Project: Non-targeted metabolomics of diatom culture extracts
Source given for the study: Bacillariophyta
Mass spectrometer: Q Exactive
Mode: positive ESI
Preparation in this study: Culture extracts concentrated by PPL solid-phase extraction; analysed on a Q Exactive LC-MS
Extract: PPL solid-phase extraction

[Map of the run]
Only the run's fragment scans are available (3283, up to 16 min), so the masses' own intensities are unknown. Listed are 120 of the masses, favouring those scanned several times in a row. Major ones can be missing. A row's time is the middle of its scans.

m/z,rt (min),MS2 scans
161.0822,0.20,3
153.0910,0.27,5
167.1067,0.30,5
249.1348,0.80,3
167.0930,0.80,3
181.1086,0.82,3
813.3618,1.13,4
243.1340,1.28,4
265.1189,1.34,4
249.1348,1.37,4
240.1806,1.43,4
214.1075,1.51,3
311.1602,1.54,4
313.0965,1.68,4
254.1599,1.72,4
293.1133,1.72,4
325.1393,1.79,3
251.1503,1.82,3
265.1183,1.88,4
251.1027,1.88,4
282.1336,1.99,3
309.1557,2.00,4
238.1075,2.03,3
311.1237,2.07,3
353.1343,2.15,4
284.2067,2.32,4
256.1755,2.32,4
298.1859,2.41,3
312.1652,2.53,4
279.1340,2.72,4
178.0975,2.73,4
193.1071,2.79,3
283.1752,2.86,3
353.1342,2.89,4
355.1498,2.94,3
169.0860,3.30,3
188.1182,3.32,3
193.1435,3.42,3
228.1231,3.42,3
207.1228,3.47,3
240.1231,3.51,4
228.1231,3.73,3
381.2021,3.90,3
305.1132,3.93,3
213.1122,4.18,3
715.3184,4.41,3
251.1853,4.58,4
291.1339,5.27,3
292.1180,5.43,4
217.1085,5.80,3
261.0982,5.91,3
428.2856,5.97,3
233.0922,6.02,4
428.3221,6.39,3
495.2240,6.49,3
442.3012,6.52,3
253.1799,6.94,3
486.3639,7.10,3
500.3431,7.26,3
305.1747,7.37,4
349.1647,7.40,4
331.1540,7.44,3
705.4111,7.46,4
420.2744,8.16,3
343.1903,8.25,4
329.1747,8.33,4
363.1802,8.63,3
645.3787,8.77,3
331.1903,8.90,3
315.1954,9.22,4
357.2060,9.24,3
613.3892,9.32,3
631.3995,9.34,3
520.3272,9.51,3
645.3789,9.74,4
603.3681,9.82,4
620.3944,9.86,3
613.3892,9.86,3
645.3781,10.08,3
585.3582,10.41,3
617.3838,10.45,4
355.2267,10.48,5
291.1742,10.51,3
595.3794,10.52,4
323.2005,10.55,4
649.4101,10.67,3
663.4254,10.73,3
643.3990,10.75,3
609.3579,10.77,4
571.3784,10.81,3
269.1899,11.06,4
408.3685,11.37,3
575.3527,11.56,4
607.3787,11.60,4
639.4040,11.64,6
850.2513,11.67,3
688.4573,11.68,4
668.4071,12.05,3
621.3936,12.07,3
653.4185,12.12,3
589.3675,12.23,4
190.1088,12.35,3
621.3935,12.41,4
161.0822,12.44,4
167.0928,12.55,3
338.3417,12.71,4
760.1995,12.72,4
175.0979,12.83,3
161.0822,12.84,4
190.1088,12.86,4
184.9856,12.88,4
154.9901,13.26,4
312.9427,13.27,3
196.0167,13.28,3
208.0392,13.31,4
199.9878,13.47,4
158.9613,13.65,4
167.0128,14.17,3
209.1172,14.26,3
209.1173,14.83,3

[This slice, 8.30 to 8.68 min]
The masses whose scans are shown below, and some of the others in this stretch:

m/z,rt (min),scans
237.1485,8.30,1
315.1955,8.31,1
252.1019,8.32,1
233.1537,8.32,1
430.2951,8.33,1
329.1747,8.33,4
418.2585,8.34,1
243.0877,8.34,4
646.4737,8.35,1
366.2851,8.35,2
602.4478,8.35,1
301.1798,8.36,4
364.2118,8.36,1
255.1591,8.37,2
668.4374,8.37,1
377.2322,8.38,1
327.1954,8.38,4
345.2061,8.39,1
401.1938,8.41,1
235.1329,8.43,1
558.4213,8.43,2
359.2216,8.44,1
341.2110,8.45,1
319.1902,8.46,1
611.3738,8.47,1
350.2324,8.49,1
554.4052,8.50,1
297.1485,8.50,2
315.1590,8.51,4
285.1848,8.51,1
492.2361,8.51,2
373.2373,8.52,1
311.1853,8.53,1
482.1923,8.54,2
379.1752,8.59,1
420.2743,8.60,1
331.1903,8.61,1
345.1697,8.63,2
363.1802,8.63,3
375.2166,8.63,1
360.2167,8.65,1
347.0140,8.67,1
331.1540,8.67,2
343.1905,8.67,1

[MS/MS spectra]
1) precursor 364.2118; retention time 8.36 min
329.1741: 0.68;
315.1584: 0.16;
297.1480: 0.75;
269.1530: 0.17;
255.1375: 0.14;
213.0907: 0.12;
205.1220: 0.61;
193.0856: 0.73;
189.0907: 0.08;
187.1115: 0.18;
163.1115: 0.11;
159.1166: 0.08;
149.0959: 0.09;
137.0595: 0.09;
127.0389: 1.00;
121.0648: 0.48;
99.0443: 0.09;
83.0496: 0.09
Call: The ion is C20H30NO5+.
Peaks:
- m/z 83.0496 C5H7O+
- m/z 99.0443 C5H7O2+
- m/z 121.0648 C8H9O+
- m/z 127.0389 C6H7O3+
- m/z 137.0595 C8H9O2+
- m/z 159.1166 C12H15+
- m/z 163.1115 C11H15O+
- m/z 187.1115 C13H15O+
- m/z 189.0907 C12H13O2+
- m/z 193.0856 C11H13O3+
- m/z 205.1220 C13H17O2+
- m/z 255.1375 C17H19O2+
- m/z 269.1530 C18H21O2+
- m/z 297.1480 C19H21O3+
- m/z 315.1584 C19H23O4+
- m/z 329.1741 C20H25O4+

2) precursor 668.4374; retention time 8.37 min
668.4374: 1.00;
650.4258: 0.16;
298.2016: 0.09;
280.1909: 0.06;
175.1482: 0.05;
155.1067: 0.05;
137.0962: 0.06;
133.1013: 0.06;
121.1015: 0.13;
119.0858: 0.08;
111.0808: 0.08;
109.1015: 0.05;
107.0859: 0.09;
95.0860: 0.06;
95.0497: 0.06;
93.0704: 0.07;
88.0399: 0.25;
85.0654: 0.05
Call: The ion is C36H62NO10+.
Peaks:
- m/z 85.0654 C5H9O+
- m/z 88.0399 C3H6NO2+
- m/z 93.0704 C7H9+
- m/z 95.0497 C6H7O+
- m/z 95.0860 C7H11+
- m/z 107.0859 C8H11+
- m/z 109.1015 C8H13+
- m/z 111.0808 C7H11O+
- m/z 119.0858 C9H11+
- m/z 137.0962 C9H13O+
- m/z 155.1067 C9H15O2+
- m/z 175.1482 C13H19+
- m/z 280.1909 C16H26NO3+
- m/z 298.2016 C16H28NO4+
- m/z 650.4258 C36H60NO9+
- m/z 668.4374 precursor

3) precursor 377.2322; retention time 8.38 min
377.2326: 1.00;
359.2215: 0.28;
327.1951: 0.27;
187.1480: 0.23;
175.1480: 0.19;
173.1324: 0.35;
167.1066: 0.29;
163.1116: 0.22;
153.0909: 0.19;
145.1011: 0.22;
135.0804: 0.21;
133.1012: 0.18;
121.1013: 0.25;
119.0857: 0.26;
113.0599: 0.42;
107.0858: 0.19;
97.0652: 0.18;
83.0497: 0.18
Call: The ion is C22H33O5+.
Peaks:
- m/z 83.0497 C5H7O+
- m/z 97.0652 C6H9O+
- m/z 107.0858 C8H11+
- m/z 113.0599 C6H9O2+
- m/z 119.0857 C9H11+
- m/z 153.0909 C9H13O2+
- m/z 163.1116 C11H15O+
- m/z 167.1066 C10H15O2+
- m/z 173.1324 C13H17+
- m/z 175.1480 C13H19+
- m/z 187.1480 C14H19+
- m/z 327.1951 C21H27O3+
- m/z 359.2215 C22H31O4+
- m/z 377.2326 precursor

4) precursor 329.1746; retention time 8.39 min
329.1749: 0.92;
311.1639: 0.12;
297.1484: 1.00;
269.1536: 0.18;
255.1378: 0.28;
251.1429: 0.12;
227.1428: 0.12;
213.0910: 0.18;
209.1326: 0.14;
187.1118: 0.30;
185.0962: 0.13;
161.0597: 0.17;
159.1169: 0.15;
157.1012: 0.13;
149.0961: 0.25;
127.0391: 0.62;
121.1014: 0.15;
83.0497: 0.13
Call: The ion is C20H25O4+.
Peaks:
- m/z 83.0497 C5H7O+
- m/z 127.0391 C6H7O3+
- m/z 157.1012 C12H13+
- m/z 159.1169 C12H15+
- m/z 161.0597 C10H9O2+
- m/z 185.0962 C13H13O+
- m/z 187.1118 C13H15O+
- m/z 209.1326 C16H17+
- m/z 213.0910 C14H13O2+
- m/z 227.1428 C16H19O+
- m/z 251.1429 C18H19O+
- m/z 255.1378 C17H19O2+
- m/z 269.1536 C18H21O2+
- m/z 297.1484 C19H21O3+
- m/z 311.1639 C20H23O3+
- m/z 329.1749 precursor

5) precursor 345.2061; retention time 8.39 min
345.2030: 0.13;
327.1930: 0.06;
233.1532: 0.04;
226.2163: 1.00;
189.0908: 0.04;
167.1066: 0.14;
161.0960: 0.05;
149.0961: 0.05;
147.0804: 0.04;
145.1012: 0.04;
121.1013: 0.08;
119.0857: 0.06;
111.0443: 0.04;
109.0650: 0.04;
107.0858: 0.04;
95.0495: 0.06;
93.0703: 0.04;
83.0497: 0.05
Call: The ion is C21H29O4+. Some main peaks are unassigned, so the spectrum may be mixed.

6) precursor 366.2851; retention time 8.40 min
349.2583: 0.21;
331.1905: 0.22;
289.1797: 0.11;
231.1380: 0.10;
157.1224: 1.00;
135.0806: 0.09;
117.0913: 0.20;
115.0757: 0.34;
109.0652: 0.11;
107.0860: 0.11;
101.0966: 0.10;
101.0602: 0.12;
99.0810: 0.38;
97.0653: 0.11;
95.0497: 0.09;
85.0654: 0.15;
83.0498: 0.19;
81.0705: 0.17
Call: Ion C18H40NO6+, likely [M+NH4]+ of C18H36O6; structure open.
Peaks:
- m/z 81.0705 C6H9+
- m/z 83.0498 C5H7O+
- m/z 85.0654 C5H9O+
- m/z 95.0497 C6H7O+
- m/z 97.0653 C6H9O+
- m/z 99.0810 C6H11O+
- m/z 101.0602 C5H9O2+
- m/z 101.0966 C6H13O+
- m/z 107.0860 C8H11+
- m/z 109.0652 C7H9O+
- m/z 115.0757 C6H11O2+
- m/z 117.0913 C6H13O2+
- m/z 157.1224 C9H17O2+
- m/z 349.2583 C18H37O6+
Candidates for C18H36O6 [M+NH4]+, with the chance of each:
- CC1COC(C)COC(C)COC(C)COC(C)COC(C)CO1 0.07
- 1,5,9,13,17,21-hexaoxacyclotetracosane, C1COCCCOCCCOCCCOCCCOCCCOC1 0.04
- C=CCOCC(C)OCC(C)OCC(C)OCC(C)OCC(C)O 0.04
- other 0.85

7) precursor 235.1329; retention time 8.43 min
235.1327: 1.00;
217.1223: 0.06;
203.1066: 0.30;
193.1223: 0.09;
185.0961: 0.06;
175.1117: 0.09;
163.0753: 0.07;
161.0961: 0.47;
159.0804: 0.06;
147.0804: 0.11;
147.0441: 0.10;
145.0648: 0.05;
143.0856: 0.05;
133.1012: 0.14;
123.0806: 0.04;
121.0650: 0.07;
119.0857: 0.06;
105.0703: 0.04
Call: The ion is C14H19O3+.
Peaks:
- m/z 105.0703 C8H9+
- m/z 119.0857 C9H11+
- m/z 121.0650 C8H9O+
- m/z 143.0856 C11H11+
- m/z 145.0648 C10H9O+
- m/z 147.0441 C9H7O2+
- m/z 147.0804 C10H11O+
- m/z 159.0804 C11H11O+
- m/z 161.0961 C11H13O+
- m/z 163.0753 C10H11O2+
- m/z 175.1117 C12H15O+
- m/z 185.0961 C13H13O+
- m/z 193.1223 C12H17O2+
- m/z 203.1066 C13H15O2+
- m/z 217.1223 C14H17O2+
- m/z 235.1327 precursor

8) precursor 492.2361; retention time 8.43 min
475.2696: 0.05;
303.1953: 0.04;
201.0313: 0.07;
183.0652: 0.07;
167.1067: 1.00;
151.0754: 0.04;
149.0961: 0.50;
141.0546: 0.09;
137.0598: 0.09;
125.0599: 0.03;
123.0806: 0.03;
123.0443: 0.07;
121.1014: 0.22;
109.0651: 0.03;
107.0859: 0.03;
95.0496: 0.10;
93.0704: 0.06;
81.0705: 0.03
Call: Ranked ion formulas (unconfirmed): C22H39NO9P+ 0.25. By mass alone: 141.0546 C7H9O3+, 137.0598 C8H9O2+, 123.0443 C7H7O2+, 95.0496 C6H7O+, 93.0704 C7H9+.

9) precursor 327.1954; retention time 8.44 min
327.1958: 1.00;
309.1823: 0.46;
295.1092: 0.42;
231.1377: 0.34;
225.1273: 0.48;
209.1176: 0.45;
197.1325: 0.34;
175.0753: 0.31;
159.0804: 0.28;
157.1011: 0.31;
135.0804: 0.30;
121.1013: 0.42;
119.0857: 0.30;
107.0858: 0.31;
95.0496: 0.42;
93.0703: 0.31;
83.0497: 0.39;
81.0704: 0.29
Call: The ion is C21H27O3+.
Peaks:
- m/z 81.0704 C6H9+
- m/z 83.0497 C5H7O+
- m/z 93.0703 C7H9+
- m/z 95.0496 C6H7O+
- m/z 107.0858 C8H11+
- m/z 119.0857 C9H11+
- m/z 157.1011 C12H13+
- m/z 159.0804 C11H11O+
- m/z 175.0753 C11H11O2+
- m/z 197.1325 C15H17+
- m/z 209.1176 C12H17O3+
- m/z 225.1273 C16H17O+
- m/z 231.1377 C15H19O2+
- m/z 327.1958 precursor

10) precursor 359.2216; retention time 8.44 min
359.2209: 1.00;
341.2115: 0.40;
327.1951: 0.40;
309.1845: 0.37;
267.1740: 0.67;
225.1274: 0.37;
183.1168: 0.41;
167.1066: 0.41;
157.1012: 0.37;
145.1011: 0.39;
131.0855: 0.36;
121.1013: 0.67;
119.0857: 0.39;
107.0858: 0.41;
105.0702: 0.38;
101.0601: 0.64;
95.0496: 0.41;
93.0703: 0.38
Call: The ion is C22H31O4+.
Peaks:
- m/z 93.0703 C7H9+
- m/z 95.0496 C6H7O+
- m/z 101.0601 C5H9O2+
- m/z 105.0702 C8H9+
- m/z 107.0858 C8H11+
- m/z 119.0857 C9H11+
- m/z 131.0855 C10H11+
- m/z 157.1012 C12H13+
- m/z 167.1066 C10H15O2+
- m/z 183.1168 C14H15+
- m/z 225.1274 C16H17O+
- m/z 267.1740 C19H23O+
- m/z 309.1845 C21H25O2+
- m/z 327.1951 C21H27O3+
- m/z 341.2115 C22H29O3+
- m/z 359.2209 precursor

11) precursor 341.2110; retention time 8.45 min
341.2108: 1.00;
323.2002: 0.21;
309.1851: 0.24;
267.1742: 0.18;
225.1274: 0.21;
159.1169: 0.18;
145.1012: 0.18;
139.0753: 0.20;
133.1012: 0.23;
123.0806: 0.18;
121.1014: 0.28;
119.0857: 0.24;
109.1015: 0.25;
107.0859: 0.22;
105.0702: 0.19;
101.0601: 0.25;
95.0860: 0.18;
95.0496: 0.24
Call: The ion is C22H29O3+.
Peaks:
- m/z 95.0496 C6H7O+
- m/z 95.0860 C7H11+
- m/z 101.0601 C5H9O2+
- m/z 105.0702 C8H9+
- m/z 107.0859 C8H11+
- m/z 109.1015 C8H13+
- m/z 119.0857 C9H11+
- m/z 139.0753 C8H11O2+
- m/z 159.1169 C12H15+
- m/z 225.1274 C16H17O+
- m/z 267.1742 C19H23O+
- m/z 309.1851 C21H25O2+
- m/z 323.2002 C22H27O2+
- m/z 341.2108 precursor

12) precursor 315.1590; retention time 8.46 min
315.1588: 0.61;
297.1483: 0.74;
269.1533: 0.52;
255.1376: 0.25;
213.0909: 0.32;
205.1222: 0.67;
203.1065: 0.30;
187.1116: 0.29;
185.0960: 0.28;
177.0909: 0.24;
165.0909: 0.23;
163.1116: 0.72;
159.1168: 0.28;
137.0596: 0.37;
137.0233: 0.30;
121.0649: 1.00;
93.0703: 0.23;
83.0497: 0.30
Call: The ion is C19H23O4+.
Peaks:
- m/z 83.0497 C5H7O+
- m/z 93.0703 C7H9+
- m/z 121.0649 C8H9O+
- m/z 137.0233 C7H5O3+
- m/z 137.0596 C8H9O2+
- m/z 159.1168 C12H15+
- m/z 163.1116 C11H15O+
- m/z 165.0909 C10H13O2+
- m/z 177.0909 C11H13O2+
- m/z 185.0960 C13H13O+
- m/z 187.1116 C13H15O+
- m/z 203.1065 C13H15O2+
- m/z 205.1222 C13H17O2+
- m/z 213.0909 C14H13O2+
- m/z 255.1376 C17H19O2+
- m/z 269.1533 C18H21O2+
- m/z 297.1483 C19H21O3+
- m/z 315.1588 precursor

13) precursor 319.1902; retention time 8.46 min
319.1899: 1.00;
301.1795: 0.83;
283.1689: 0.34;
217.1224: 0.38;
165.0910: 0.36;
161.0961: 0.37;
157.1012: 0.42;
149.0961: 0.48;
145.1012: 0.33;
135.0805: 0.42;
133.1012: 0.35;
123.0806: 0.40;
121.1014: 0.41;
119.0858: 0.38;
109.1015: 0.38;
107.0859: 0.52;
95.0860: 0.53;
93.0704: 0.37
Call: The ion is C19H27O4+.
Peaks:
- m/z 93.0704 C7H9+
- m/z 95.0860 C7H11+
- m/z 107.0859 C8H11+
- m/z 109.1015 C8H13+
- m/z 119.0858 C9H11+
- m/z 157.1012 C12H13+
- m/z 161.0961 C11H13O+
- m/z 165.0910 C10H13O2+
- m/z 217.1224 C14H17O2+
- m/z 283.1689 C19H23O2+
- m/z 301.1795 C19H25O3+
- m/z 319.1899 precursor

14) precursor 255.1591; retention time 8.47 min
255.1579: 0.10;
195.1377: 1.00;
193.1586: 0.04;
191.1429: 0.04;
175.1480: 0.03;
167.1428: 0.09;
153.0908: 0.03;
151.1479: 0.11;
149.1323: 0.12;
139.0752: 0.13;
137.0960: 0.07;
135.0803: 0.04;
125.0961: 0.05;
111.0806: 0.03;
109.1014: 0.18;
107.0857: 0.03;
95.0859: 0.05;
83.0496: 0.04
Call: The ion is C14H23O4+.
Peaks:
- m/z 95.0859 C7H11+
- m/z 109.1014 C8H13+
- m/z 125.0961 C8H13O+
- m/z 137.0960 C9H13O+
- m/z 139.0752 C8H11O2+
- m/z 149.1323 C11H17+
- m/z 151.1479 C11H19+
- m/z 167.1428 C11H19O+
- m/z 191.1429 C13H19O+
- m/z 195.1377 C12H19O2+
- m/z 255.1579 precursor

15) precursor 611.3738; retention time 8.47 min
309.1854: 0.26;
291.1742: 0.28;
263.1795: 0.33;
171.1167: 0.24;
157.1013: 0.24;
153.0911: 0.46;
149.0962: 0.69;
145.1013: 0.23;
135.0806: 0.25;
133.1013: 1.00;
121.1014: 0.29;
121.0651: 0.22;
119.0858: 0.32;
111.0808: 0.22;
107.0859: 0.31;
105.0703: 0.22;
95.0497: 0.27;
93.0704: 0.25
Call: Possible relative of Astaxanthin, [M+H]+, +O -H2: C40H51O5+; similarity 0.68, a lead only. Ranked ion formulas (unconfirmed): C40H51O5+ 0.85. Top candidate: [M+H]+ of C40H50O5. Assuming C40H51O5+: assigned product ions: 309.1854 C21H25O2+, 291.1742 C21H23O+, 263.1795 C20H23+, 171.1167 C13H15+, 157.1013 C12H13+, 153.0911 C9H13O2+, 121.0651 C8H9O+, 119.0858 C9H11+, 111.0808 C7H11O+, 107.0859 C8H11+, 105.0703 C8H9+, 95.0497 C6H7O+, 93.0704 C7H9+.

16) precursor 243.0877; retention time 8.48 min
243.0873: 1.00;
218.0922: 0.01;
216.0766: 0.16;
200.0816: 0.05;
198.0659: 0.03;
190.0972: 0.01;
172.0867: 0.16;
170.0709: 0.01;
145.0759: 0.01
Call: C12H10N4O2, seen as [M+H]+. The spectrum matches lumichrome, c1(O)nc(O)c2nc3cc(C)c(C)cc3nc2n1 (MSI level 2). No standard was run, so an isomer is possible.
Peaks:
- m/z 172.0867 C10H10N3+
- m/z 198.0659 C11H8N3O+
- m/z 200.0816 C11H10N3O+
- m/z 216.0766 C11H10N3O2+
- m/z 243.0873 precursor

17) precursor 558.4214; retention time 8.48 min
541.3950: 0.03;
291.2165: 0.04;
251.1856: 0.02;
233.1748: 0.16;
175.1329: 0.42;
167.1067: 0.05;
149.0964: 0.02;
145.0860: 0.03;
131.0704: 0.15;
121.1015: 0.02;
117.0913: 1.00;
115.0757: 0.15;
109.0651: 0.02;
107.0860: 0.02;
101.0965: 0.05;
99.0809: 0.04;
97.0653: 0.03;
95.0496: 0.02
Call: [M+NH4]+ of C27H56O10; best candidate, uncertain: PPG (9), CC(O)COC(C)COC(C)COC(C)COC(C)COC(C)COC(C)COC(C)COC(C)CO. Likely class: Organooxygen compounds.
Peaks:
- m/z 99.0809 C6H11O+
- m/z 101.0965 C6H13O+
- m/z 115.0757 C6H11O2+
- m/z 117.0913 C6H13O2+
- m/z 131.0704 C6H11O3+
- m/z 167.1067 C10H15O2+
- m/z 175.1329 C9H19O3+
- m/z 233.1748 C12H25O4+
- m/z 291.2165 C15H31O5+
Candidates for C27H56O10 [M+NH4]+, with the chance of each:
- PPG (9), CC(O)COC(C)COC(C)COC(C)COC(C)COC(C)COC(C)COC(C)COC(C)CO 0.65
- other 0.35

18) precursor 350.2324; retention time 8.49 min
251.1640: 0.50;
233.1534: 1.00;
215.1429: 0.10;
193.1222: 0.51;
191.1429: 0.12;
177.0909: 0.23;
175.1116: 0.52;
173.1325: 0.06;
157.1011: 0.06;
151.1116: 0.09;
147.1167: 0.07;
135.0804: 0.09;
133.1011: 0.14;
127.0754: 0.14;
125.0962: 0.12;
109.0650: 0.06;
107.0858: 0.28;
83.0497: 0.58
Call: The ion is C20H32NO4+.
Peaks:
- m/z 83.0497 C5H7O+
- m/z 107.0858 C8H11+
- m/z 109.0650 C7H9O+
- m/z 125.0962 C8H13O+
- m/z 127.0754 C7H11O2+
- m/z 147.1167 C11H15+
- m/z 151.1116 C10H15O+
- m/z 157.1011 C12H13+
- m/z 173.1325 C13H17+
- m/z 175.1116 C12H15O+
- m/z 177.0909 C11H13O2+
- m/z 191.1429 C13H19O+
- m/z 193.1222 C12H17O2+
- m/z 215.1429 C15H19O+
- m/z 233.1534 C15H21O2+
- m/z 251.1640 C15H23O3+

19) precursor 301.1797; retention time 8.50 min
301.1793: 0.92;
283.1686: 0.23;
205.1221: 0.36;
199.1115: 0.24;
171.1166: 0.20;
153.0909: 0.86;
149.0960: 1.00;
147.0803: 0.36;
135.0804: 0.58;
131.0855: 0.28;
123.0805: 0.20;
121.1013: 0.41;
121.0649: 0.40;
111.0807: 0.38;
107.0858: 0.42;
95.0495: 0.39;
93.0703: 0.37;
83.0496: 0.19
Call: The ion is C19H25O3+.
Peaks:
- m/z 83.0496 C5H7O+
- m/z 93.0703 C7H9+
- m/z 95.0495 C6H7O+
- m/z 107.0858 C8H11+
- m/z 111.0807 C7H11O+
- m/z 121.0649 C8H9O+
- m/z 131.0855 C10H11+
- m/z 147.0803 C10H11O+
- m/z 153.0909 C9H13O2+
- m/z 171.1166 C13H15+
- m/z 199.1115 C14H15O+
- m/z 205.1221 C13H17O2+
- m/z 283.1686 C19H23O2+
- m/z 301.1793 precursor

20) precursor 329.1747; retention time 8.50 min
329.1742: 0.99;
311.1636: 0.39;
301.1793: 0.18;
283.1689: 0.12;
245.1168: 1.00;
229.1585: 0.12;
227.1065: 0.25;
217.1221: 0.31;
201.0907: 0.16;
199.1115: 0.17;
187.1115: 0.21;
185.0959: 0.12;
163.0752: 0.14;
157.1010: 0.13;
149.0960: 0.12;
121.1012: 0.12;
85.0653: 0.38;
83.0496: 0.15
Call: The ion is C20H25O4+.
Peaks:
- m/z 83.0496 C5H7O+
- m/z 85.0653 C5H9O+
- m/z 157.1010 C12H13+
- m/z 163.0752 C10H11O2+
- m/z 185.0959 C13H13O+
- m/z 187.1115 C13H15O+
- m/z 199.1115 C14H15O+
- m/z 201.0907 C13H13O2+
- m/z 217.1221 C14H17O2+
- m/z 227.1065 C15H15O2+
- m/z 229.1585 C16H21O+
- m/z 245.1168 C15H17O3+
- m/z 283.1689 C19H23O2+
- m/z 301.1793 C19H25O3+
- m/z 311.1636 C20H23O3+
- m/z 329.1742 precursor

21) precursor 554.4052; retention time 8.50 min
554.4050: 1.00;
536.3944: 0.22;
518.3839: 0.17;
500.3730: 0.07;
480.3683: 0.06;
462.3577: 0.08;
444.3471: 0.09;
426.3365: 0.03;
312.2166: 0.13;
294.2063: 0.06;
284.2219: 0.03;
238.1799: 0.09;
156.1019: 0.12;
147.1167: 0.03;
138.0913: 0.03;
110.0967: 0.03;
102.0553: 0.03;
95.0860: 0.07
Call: Ion C31H56NO7+, likely [M+H]+ of C31H55NO7; structure open.
Peaks:
- m/z 95.0860 C7H11+
- m/z 102.0553 C4H8NO2+
- m/z 110.0967 C7H12N+
- m/z 138.0913 C8H12NO+
- m/z 147.1167 C11H15+
- m/z 156.1019 C8H14NO2+
- m/z 238.1799 C14H24NO2+
- m/z 284.2219 C16H30NO3+
- m/z 294.2063 C17H28NO3+
- m/z 312.2166 C17H30NO4+
- m/z 426.3365 C28H44NO2+
- m/z 444.3471 C28H46NO3+
- m/z 462.3577 C28H48NO4+
- m/z 480.3683 C28H50NO5+
- m/z 500.3730 C31H50NO4+
- m/z 518.3839 C31H52NO5+
- m/z 536.3944 C31H54NO6+
- m/z 554.4050 precursor

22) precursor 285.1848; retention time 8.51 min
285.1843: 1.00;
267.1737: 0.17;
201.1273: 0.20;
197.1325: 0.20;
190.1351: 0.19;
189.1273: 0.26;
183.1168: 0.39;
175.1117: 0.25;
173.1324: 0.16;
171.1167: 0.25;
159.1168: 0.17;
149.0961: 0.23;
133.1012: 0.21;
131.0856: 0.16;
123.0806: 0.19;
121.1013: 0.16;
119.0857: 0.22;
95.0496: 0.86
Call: The ion is C19H25O2+.
Peaks:
- m/z 95.0496 C6H7O+
- m/z 119.0857 C9H11+
- m/z 131.0856 C10H11+
- m/z 159.1168 C12H15+
- m/z 171.1167 C13H15+
- m/z 173.1324 C13H17+
- m/z 175.1117 C12H15O+
- m/z 183.1168 C14H15+
- m/z 189.1273 C13H17O+
- m/z 190.1351 C13H18O+•
- m/z 197.1325 C15H17+
- m/z 201.1273 C14H17O+
- m/z 267.1737 C19H23O+
- m/z 285.1843 precursor

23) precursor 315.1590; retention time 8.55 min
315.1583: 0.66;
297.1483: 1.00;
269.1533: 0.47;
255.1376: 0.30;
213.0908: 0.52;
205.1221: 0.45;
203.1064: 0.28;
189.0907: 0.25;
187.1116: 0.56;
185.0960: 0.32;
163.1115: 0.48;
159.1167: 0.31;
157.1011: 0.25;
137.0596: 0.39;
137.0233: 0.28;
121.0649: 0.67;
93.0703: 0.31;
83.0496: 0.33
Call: The ion is C19H23O4+.
Peaks:
- m/z 83.0496 C5H7O+
- m/z 93.0703 C7H9+
- m/z 121.0649 C8H9O+
- m/z 137.0233 C7H5O3+
- m/z 137.0596 C8H9O2+
- m/z 157.1011 C12H13+
- m/z 159.1167 C12H15+
- m/z 163.1115 C11H15O+
- m/z 185.0960 C13H13O+
- m/z 187.1116 C13H15O+
- m/z 189.0907 C12H13O2+
- m/z 203.1064 C13H15O2+
- m/z 205.1221 C13H17O2+
- m/z 213.0908 C14H13O2+
- m/z 255.1376 C17H19O2+
- m/z 269.1533 C18H21O2+
- m/z 297.1483 C19H21O3+
- m/z 315.1583 precursor

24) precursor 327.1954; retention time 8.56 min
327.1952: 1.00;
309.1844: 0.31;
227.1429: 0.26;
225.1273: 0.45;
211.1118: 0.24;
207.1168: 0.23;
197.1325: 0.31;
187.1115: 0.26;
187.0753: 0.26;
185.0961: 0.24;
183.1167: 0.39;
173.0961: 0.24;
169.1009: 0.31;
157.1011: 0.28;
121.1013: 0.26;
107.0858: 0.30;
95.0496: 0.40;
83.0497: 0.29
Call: The ion is C21H27O3+.
Peaks:
- m/z 83.0497 C5H7O+
- m/z 95.0496 C6H7O+
- m/z 107.0858 C8H11+
- m/z 157.1011 C12H13+
- m/z 169.1009 C13H13+
- m/z 173.0961 C12H13O+
- m/z 183.1167 C14H15+
- m/z 185.0961 C13H13O+
- m/z 187.0753 C12H11O2+
- m/z 187.1115 C13H15O+
- m/z 197.1325 C15H17+
- m/z 207.1168 C16H15+
- m/z 211.1118 C15H15O+
- m/z 225.1273 C16H17O+
- m/z 227.1429 C16H19O+
- m/z 309.1844 C21H25O2+
- m/z 327.1952 precursor

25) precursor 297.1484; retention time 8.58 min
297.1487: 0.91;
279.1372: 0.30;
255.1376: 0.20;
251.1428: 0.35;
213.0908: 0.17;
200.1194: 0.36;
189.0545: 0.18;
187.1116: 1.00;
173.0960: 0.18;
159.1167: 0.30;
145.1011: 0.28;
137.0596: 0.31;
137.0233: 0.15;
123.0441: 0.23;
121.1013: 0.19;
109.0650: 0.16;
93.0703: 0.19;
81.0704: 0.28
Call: The ion is C19H21O3+.
Peaks:
- m/z 81.0704 C6H9+
- m/z 93.0703 C7H9+
- m/z 109.0650 C7H9O+
- m/z 123.0441 C7H7O2+
- m/z 137.0233 C7H5O3+
- m/z 137.0596 C8H9O2+
- m/z 159.1167 C12H15+
- m/z 173.0960 C12H13O+
- m/z 187.1116 C13H15O+
- m/z 189.0545 C11H9O3+
- m/z 200.1194 C14H16O+•
- m/z 213.0908 C14H13O2+
- m/z 251.1428 C18H19O+
- m/z 255.1376 C17H19O2+
- m/z 279.1372 C19H19O2+
- m/z 297.1487 precursor

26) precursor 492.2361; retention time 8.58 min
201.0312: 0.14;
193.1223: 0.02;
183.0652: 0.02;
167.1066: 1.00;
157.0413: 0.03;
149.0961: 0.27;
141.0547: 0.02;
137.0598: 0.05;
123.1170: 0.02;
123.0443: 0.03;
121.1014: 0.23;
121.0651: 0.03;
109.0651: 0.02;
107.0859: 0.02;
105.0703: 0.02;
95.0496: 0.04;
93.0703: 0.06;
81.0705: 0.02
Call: Ranked ion formulas (unconfirmed): C22H39NO9P+ 0.28. By mass alone: 93.0703 C7H9+.

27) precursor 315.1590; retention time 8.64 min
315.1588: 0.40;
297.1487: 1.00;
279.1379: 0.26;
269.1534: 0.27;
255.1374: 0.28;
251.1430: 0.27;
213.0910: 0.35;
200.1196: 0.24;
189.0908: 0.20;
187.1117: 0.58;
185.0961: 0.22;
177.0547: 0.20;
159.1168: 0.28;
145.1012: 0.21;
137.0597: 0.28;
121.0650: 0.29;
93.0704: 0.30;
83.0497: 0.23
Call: The ion is C19H23O4+.
Peaks:
- m/z 83.0497 C5H7O+
- m/z 93.0704 C7H9+
- m/z 121.0650 C8H9O+
- m/z 137.0597 C8H9O2+
- m/z 159.1168 C12H15+
- m/z 177.0547 C10H9O3+
- m/z 185.0961 C13H13O+
- m/z 187.1117 C13H15O+
- m/z 189.0908 C12H13O2+
- m/z 200.1196 C14H16O+•
- m/z 213.0910 C14H13O2+
- m/z 251.1430 C18H19O+
- m/z 255.1374 C17H19O2+
- m/z 269.1534 C18H21O2+
- m/z 279.1379 C19H19O2+
- m/z 297.1487 C19H21O3+
- m/z 315.1588 precursor

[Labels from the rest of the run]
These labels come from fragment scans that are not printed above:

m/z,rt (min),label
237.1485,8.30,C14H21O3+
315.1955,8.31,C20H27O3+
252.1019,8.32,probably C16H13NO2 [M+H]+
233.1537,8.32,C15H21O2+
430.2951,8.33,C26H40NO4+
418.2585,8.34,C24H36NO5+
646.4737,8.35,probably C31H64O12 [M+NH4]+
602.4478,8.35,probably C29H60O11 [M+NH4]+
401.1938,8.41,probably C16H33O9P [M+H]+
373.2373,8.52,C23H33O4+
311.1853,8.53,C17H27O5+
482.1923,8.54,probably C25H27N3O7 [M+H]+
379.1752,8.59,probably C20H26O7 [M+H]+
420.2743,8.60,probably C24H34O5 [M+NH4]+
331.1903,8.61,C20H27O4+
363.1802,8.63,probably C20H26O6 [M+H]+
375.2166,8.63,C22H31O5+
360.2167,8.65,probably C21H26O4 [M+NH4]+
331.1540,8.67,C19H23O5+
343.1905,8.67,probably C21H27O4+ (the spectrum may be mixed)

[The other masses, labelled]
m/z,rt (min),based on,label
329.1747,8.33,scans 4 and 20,C20H25O4+
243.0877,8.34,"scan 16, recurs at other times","putatively lumichrome, C12H10N4O2 [M+H]+ (perhaps background, or a peak's tail)"
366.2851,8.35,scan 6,probably C18H36O6 [M+NH4]+
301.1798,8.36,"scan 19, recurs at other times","C19H25O3+ (perhaps background, or a peak's tail)"
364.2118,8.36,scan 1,C20H30NO5+
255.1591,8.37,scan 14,C14H23O4+
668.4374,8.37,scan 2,C36H62NO10+
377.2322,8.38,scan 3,C22H33O5+
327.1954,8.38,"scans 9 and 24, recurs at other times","C21H27O3+ (perhaps background, or a peak's tail)"
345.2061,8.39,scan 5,probably C21H29O4+ (the spectrum may be mixed)
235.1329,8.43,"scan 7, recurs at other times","C14H19O3+ (perhaps background, or a peak's tail)"
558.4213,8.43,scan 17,"tentatively PPG (9), C27H56O10 [M+NH4]+, usually a lab contaminant"
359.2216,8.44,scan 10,C22H31O4+
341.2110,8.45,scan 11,C22H29O3+
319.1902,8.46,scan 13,C19H27O4+
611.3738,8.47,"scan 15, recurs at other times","unknown (perhaps background, or a peak's tail)"
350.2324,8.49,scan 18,C20H32NO4+
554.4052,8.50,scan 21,probably C31H55NO7 [M+H]+
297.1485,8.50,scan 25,C19H21O3+
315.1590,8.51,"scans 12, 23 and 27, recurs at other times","C19H23O4+ (perhaps background, or a peak's tail)"
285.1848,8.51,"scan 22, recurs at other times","C19H25O2+ (perhaps background, or a peak's tail)"
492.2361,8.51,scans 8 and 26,unknown
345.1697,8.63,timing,probably [M+H-H2O]+ of the molecule that gives 363.1802 (C20H26O6)
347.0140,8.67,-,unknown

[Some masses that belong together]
- At 8.63 min, 2 masses probably come from one molecule, C20H26O6: 363.1802 [M+H]+ and 345.1697 [M+H-H2O]+.